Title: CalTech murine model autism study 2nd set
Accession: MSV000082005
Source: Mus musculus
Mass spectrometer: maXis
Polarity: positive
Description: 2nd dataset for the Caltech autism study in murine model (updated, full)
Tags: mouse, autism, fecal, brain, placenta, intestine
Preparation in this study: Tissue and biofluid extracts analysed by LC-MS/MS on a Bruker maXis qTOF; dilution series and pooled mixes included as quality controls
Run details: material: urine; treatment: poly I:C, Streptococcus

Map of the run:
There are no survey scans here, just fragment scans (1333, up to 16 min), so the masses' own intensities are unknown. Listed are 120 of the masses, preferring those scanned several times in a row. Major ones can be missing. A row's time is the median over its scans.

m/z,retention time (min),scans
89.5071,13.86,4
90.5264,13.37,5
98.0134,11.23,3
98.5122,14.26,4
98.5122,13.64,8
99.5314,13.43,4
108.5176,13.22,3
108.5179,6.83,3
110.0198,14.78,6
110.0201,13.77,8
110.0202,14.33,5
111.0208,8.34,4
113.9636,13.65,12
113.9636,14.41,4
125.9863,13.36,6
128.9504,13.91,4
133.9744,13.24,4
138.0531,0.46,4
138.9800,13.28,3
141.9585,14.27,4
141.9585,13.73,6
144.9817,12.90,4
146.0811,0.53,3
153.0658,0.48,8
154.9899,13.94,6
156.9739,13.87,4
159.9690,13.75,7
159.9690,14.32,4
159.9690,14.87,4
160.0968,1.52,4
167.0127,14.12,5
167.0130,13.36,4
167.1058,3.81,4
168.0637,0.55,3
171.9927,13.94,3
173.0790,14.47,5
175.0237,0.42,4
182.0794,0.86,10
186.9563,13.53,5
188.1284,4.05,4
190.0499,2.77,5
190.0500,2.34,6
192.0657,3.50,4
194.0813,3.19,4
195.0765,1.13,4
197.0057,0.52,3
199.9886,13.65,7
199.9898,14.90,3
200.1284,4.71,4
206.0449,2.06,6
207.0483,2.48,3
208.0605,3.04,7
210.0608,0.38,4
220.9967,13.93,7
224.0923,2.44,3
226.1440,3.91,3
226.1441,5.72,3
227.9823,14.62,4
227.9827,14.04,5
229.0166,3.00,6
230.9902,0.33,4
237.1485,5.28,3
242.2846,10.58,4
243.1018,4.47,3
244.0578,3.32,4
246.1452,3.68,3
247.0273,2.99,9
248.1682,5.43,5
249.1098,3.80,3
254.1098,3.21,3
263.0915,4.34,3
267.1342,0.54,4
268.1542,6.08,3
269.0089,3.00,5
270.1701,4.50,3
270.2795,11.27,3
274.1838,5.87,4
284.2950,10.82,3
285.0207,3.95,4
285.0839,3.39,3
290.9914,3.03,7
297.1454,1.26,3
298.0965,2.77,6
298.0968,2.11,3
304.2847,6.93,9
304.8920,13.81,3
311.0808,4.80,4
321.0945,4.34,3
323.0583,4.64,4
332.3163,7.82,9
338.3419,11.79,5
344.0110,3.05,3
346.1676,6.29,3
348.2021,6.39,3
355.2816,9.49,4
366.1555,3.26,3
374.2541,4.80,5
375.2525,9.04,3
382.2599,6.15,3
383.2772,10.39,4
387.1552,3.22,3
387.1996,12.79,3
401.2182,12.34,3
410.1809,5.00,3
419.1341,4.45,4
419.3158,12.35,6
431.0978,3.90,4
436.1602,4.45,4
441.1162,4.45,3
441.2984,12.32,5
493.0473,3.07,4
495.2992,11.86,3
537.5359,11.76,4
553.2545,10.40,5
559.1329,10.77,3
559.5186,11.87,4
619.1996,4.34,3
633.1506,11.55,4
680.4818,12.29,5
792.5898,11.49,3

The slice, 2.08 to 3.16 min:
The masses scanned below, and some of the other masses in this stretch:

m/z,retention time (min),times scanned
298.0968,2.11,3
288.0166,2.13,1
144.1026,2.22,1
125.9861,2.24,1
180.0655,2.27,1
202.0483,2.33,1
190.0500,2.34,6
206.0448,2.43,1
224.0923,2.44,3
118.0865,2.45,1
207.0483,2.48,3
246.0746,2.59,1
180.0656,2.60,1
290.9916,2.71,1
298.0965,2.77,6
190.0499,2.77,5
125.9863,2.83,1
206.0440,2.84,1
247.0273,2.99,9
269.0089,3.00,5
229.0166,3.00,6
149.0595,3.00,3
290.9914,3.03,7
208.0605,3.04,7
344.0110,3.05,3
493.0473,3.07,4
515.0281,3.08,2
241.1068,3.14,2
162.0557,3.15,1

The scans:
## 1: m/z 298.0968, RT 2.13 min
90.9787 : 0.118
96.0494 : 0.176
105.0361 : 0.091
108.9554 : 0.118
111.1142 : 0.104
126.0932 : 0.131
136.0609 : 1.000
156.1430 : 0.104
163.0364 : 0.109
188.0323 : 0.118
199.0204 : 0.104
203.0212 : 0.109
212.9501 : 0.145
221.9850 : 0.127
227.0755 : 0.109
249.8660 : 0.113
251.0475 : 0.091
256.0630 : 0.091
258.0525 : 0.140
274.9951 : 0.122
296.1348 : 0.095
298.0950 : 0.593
Composition C11H16N5O3S+; not identified further. This scan alone may not settle the call.

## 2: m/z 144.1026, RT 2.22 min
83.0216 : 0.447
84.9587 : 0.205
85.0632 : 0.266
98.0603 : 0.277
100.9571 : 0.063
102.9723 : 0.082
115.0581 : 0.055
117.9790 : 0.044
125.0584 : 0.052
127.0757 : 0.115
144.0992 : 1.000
Mass differences fit NH3 to 127.0757, C2H6O to 98.0603.

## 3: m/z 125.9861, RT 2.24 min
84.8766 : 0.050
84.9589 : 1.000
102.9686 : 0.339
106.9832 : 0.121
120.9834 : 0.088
Likely calcium adduct ion: CaC3H4NO2+.

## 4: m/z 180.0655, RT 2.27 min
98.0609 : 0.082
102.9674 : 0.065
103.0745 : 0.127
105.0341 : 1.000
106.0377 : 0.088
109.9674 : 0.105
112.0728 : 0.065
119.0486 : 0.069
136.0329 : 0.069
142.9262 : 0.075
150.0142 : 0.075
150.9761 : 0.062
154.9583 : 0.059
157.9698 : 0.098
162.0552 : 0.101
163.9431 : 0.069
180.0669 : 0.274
Likely Hippuric acid, O=C(O)CNC(=O)c1ccccc1 (C9H9NO3, [M+H]+). This scan alone may not settle the call.
Possible structures for C9H9NO3 [M+H]+ (probability):
Hippuric acid, O=C(O)CNC(=O)c1ccccc1 (83%)
something else (17%)

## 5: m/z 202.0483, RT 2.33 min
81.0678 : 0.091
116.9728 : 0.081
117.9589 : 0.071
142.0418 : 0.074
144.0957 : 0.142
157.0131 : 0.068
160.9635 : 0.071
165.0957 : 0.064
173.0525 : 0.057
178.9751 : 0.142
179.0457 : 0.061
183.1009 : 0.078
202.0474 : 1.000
Comes out with scan 4, and the two masses fit one molecule, C9H9NO3, as [M+H]+ there and [M+Na]+ here. So this ion is probably C9H9NNaO3+.

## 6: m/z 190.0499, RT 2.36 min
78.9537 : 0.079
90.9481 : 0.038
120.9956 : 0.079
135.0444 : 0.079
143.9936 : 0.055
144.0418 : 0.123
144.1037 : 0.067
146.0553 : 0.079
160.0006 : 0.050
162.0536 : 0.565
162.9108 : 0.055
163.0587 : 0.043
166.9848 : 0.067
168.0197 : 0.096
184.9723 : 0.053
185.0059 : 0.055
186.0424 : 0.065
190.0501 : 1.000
Composition C10H8NO3+; not identified further.

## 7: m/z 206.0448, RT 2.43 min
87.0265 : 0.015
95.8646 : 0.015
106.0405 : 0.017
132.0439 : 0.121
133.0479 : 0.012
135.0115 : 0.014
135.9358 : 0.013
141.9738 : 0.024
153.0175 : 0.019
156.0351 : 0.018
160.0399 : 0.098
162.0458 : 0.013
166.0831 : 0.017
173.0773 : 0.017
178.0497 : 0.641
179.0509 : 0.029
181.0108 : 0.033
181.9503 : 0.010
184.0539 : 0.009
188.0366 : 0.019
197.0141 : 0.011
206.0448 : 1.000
C10H8NO4+; most likely C10H7NO4 as [M+H]+. No structure assigned. This scan alone may not settle the call.
Possible structures for C10H7NO4 [M+H]+ (probability):
xanthurenic acid, O=C(O)c1cc(O)c2cccc(O)c2n1 (47%)
6-hydroxykynurenic acid, O=C(O)c1cc(=O)c2cc(O)ccc2[nH]1 (4%)
something else (49%)

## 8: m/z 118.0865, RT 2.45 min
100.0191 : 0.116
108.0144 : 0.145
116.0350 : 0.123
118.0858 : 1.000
Best ion formula, uncertain: C5H12NO2+.

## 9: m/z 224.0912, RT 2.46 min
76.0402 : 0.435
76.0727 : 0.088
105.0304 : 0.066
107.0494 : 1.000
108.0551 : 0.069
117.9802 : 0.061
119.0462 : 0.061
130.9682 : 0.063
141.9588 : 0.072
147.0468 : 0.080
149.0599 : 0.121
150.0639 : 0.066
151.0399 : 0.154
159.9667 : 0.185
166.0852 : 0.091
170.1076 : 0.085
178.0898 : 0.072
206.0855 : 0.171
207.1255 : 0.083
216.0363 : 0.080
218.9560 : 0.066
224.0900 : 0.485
Fragment formulas: 151.0399 C8H7O3+, 149.0599 C9H9O2+, 107.0494 C7H7O+, 76.0402 C2H6NO2+. C11H14NO4+; most likely C11H13NO4 as [M+H]+. No structure assigned.
Possible structures for C11H13NO4 [M+H]+ (probability):
2-[3-(4-hydroxyphenyl)propanoylamino]acetic acid, O=C(O)CNC(=O)CCc1ccc(O)cc1 (20%)
2-[3-(3-hydroxyphenyl)propanoylamino]acetic acid, O=C(O)CNC(=O)CCc1cccc(O)c1 (5%)
something else (75%)

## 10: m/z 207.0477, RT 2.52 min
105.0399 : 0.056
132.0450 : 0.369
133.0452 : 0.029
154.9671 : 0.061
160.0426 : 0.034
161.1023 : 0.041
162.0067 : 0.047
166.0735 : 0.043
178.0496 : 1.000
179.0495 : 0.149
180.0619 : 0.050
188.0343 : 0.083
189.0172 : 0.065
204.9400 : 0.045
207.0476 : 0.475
C10H8NO4+; most likely C10H7NO4 as [M+H]+. No structure assigned. What was isolated is the M+1 isotope of that ion.

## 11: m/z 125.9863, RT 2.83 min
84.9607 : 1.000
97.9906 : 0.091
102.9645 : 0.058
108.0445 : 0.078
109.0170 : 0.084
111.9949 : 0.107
Likely calcium adduct ion: CaC3H4NO2+.

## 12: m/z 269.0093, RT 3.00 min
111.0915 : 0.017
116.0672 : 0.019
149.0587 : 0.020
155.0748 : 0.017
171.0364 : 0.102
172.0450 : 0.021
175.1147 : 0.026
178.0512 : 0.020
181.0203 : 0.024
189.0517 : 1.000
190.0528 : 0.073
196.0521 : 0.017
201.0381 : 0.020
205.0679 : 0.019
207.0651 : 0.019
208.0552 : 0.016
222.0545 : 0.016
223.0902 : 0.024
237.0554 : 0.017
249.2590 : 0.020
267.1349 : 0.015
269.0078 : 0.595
Likely 3-(3-Hydroxyphenyl)propionic acid sulfate, O=C(O)CCc1cccc(OS(=O)(=O)O)c1 (C9H10O6S, [M+Na]+). This ion alone may not settle the call.

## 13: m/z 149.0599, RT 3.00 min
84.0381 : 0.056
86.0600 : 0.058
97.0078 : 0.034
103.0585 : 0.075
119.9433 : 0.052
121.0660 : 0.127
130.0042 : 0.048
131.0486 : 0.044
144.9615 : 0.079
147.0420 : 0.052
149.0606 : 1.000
C9H9O2+; most likely C9H8O2 as [M+H]+. No structure assigned.

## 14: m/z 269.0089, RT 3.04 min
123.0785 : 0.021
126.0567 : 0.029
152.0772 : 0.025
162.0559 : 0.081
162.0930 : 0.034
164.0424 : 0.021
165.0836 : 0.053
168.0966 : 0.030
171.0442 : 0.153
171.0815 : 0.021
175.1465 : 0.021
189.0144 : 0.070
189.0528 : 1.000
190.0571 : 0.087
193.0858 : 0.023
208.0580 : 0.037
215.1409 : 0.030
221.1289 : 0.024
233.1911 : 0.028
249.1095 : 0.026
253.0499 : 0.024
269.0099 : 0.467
Likely 3-(3-Hydroxyphenyl)propionic acid sulfate, O=C(O)CCc1cccc(OS(=O)(=O)O)c1 (C9H10O6S, [M+Na]+). This ion alone may not settle the call.

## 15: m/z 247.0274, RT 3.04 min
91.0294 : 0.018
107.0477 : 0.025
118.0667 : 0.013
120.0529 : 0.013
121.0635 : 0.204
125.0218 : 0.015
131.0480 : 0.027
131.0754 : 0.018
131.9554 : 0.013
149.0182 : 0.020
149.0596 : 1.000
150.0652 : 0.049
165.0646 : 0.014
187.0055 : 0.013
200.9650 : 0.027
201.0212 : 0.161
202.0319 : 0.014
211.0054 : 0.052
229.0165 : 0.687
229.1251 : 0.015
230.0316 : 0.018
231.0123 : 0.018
Elutes with scan 12, and the two masses fit one molecule, C9H10O6S, as [M+Na]+ there and [M+H]+ here. Likely 3-(3-Hydroxyphenyl)propionic acid sulfate, O=C(O)CCc1cccc(OS(=O)(=O)O)c1 (C9H10O6S, [M+H]+).
Possible structures for C9H10O6S [M+H]+ (probability):
3-(3-Hydroxyphenyl)propionic acid sulfate, O=C(O)CCc1cccc(OS(=O)(=O)O)c1 (75%)
something else (25%)

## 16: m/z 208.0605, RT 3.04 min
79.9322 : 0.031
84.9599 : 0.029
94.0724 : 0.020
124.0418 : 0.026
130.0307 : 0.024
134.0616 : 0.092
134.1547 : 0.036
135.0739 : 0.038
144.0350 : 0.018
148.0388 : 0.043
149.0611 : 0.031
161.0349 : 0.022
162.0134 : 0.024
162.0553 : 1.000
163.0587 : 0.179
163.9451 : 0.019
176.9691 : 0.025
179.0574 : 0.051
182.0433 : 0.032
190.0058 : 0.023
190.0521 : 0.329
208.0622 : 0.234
C10H10NO4+; most likely C10H9NO4 as [M+H]+. No structure assigned. This scan alone may not settle the call.

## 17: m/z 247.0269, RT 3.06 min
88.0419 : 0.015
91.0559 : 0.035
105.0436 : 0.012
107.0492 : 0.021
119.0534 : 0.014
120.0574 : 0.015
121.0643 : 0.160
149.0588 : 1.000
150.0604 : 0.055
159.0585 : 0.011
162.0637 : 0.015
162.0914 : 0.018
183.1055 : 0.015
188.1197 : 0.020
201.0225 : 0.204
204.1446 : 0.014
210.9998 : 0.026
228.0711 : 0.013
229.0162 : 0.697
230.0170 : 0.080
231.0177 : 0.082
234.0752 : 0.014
Appears at about the same time as scan 12, and the two masses fit one molecule, C9H10O6S, as [M+Na]+ there and [M+H]+ here. Likely 3-(3-Hydroxyphenyl)propionic acid sulfate, O=C(O)CCc1cccc(OS(=O)(=O)O)c1 (C9H10O6S, [M+H]+).
Possible structures for C9H10O6S [M+H]+ (probability):
3-(3-Hydroxyphenyl)propionic acid sulfate, O=C(O)CCc1cccc(OS(=O)(=O)O)c1 (75%)
something else (25%)

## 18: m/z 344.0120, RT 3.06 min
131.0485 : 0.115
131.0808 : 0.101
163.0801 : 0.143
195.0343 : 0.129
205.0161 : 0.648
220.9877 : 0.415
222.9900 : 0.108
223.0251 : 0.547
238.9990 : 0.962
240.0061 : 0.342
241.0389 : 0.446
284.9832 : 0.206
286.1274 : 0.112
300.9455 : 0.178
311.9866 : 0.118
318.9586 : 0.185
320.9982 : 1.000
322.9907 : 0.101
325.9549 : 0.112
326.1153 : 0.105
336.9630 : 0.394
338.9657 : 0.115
Mass differences fit CH4O to 311.9866.

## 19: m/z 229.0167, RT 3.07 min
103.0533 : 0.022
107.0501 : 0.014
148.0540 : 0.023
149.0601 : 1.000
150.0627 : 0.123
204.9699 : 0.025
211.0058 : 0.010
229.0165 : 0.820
Tentatively 3-(3-Hydroxyphenyl)propionic acid sulfate, O=C(O)CCc1cccc(OS(=O)(=O)O)c1 or a related isomer (C9H10O6S, [M+H-H2O]+). This ion alone may not settle the call.

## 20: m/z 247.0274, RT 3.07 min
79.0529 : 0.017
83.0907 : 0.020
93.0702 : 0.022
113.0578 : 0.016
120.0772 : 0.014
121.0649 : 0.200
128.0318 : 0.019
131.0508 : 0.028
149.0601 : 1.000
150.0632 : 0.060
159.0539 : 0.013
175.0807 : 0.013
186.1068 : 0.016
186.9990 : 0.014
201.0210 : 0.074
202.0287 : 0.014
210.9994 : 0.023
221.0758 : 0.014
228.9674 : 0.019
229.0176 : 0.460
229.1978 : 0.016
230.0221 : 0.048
Appears at about the same time as scan 12, and the two masses fit one molecule, C9H10O6S, as [M+Na]+ there and [M+H]+ here. Likely 3-(3-Hydroxyphenyl)propionic acid sulfate, O=C(O)CCc1cccc(OS(=O)(=O)O)c1 (C9H10O6S, [M+H]+).
Possible structures for C9H10O6S [M+H]+ (probability):
3-(3-Hydroxyphenyl)propionic acid sulfate, O=C(O)CCc1cccc(OS(=O)(=O)O)c1 (74%)
something else (26%)

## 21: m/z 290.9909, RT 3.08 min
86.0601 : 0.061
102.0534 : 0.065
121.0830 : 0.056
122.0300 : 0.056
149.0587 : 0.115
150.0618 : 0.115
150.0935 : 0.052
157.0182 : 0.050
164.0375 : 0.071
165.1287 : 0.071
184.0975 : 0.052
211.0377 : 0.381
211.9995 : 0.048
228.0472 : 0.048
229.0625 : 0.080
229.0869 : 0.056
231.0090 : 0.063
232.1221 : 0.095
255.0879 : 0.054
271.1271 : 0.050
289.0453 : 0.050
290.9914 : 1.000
Comes out with scan 12, and the two masses fit one molecule, C9H10O6S, as [M+Na]+ there and [M+2Na-H]+ here. Without that clue: No annotation.

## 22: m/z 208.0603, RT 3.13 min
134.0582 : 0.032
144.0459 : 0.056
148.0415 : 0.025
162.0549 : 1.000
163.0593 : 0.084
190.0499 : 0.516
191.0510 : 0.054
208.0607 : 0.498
C10H10NO4+; most likely C10H9NO4 as [M+H]+. No structure assigned.
Possible structures for C10H9NO4 [M+H]+ (probability):
2-(6-hydroxy-2-oxo-1,3-dihydroindol-3-yl)acetic acid, O=C(O)CC1C(=O)Nc2cc(O)ccc21 (8%)
2-(7-hydroxy-2-oxo-1,3-dihydroindol-3-yl)acetic acid, O=C(O)CC1C(=O)Nc2c(O)cccc21 (7%)
2-(5-hydroxy-2-oxo-1,3-dihydroindol-3-yl)acetic acid, O=C(O)CC1C(=O)Nc2ccc(O)cc21 (in silico) (5%)
something else (80%)

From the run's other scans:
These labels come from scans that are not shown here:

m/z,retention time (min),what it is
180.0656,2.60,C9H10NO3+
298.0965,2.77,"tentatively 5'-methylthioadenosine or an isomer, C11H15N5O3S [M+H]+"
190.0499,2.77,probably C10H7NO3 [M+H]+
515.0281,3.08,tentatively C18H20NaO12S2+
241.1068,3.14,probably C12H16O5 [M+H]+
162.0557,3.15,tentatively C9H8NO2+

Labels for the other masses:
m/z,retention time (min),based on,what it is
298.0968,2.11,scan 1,probably C11H16N5O3S+
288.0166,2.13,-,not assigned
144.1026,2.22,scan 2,not assigned
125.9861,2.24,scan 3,probably a calcium adduct ion
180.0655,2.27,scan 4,"likely Hippuric acid, C9H9NO3 [M+H]+"
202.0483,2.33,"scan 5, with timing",probably [M+Na]+ of the molecule that gives 180.0655 (likely Hippuric acid)
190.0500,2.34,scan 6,probably C10H8NO3+
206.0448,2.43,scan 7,probably C10H7NO4 [M+H]+
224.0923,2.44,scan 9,probably C11H13NO4 [M+H]+
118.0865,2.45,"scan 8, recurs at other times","tentatively C5H12NO2+ (perhaps background, or a peak's tail)"
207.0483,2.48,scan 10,perhaps an isotope peak of C10H8NO4+
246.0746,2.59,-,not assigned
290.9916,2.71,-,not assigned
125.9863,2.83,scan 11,probably a calcium adduct ion
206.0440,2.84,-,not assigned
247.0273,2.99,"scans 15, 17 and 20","likely 3-(3-Hydroxyphenyl)propionic acid sulfate, C9H10O6S [M+H]+"
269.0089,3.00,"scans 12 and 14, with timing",probably [M+Na]+ of the molecule that gives 247.0273 (likely 3-(3-Hydroxyphenyl)propionic acid sulfate)
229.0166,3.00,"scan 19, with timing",probably [M+H-H2O]+ of the molecule that gives 247.0273 (likely 3-(3-Hydroxyphenyl)propionic acid sulfate)
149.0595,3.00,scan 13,probably C9H8O2 [M+H]+
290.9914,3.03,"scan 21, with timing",probably [M+2Na-H]+ of the molecule that gives 247.0273 (likely 3-(3-Hydroxyphenyl)propionic acid sulfate)
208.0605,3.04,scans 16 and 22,probably C10H9NO4 [M+H]+
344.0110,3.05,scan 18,not assigned
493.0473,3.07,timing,probably [2M+H]+ of the molecule that gives 247.0273 (likely 3-(3-Hydroxyphenyl)propionic acid sulfate)

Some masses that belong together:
- At 2.27 min, 2 masses probably come from one molecule, likely Hippuric acid (C9H9NO3): 180.0655 [M+H]+ and 202.0483 [M+Na]+.
- At 2.99 min, 5 masses probably come from one molecule, likely 3-(3-Hydroxyphenyl)propionic acid sulfate (C9H10O6S): 247.0273 [M+H]+, 269.0089 [M+Na]+, 229.0166 [M+H-H2O]+, 290.9914 [M+2Na-H]+ and 493.0473 [2M+H]+.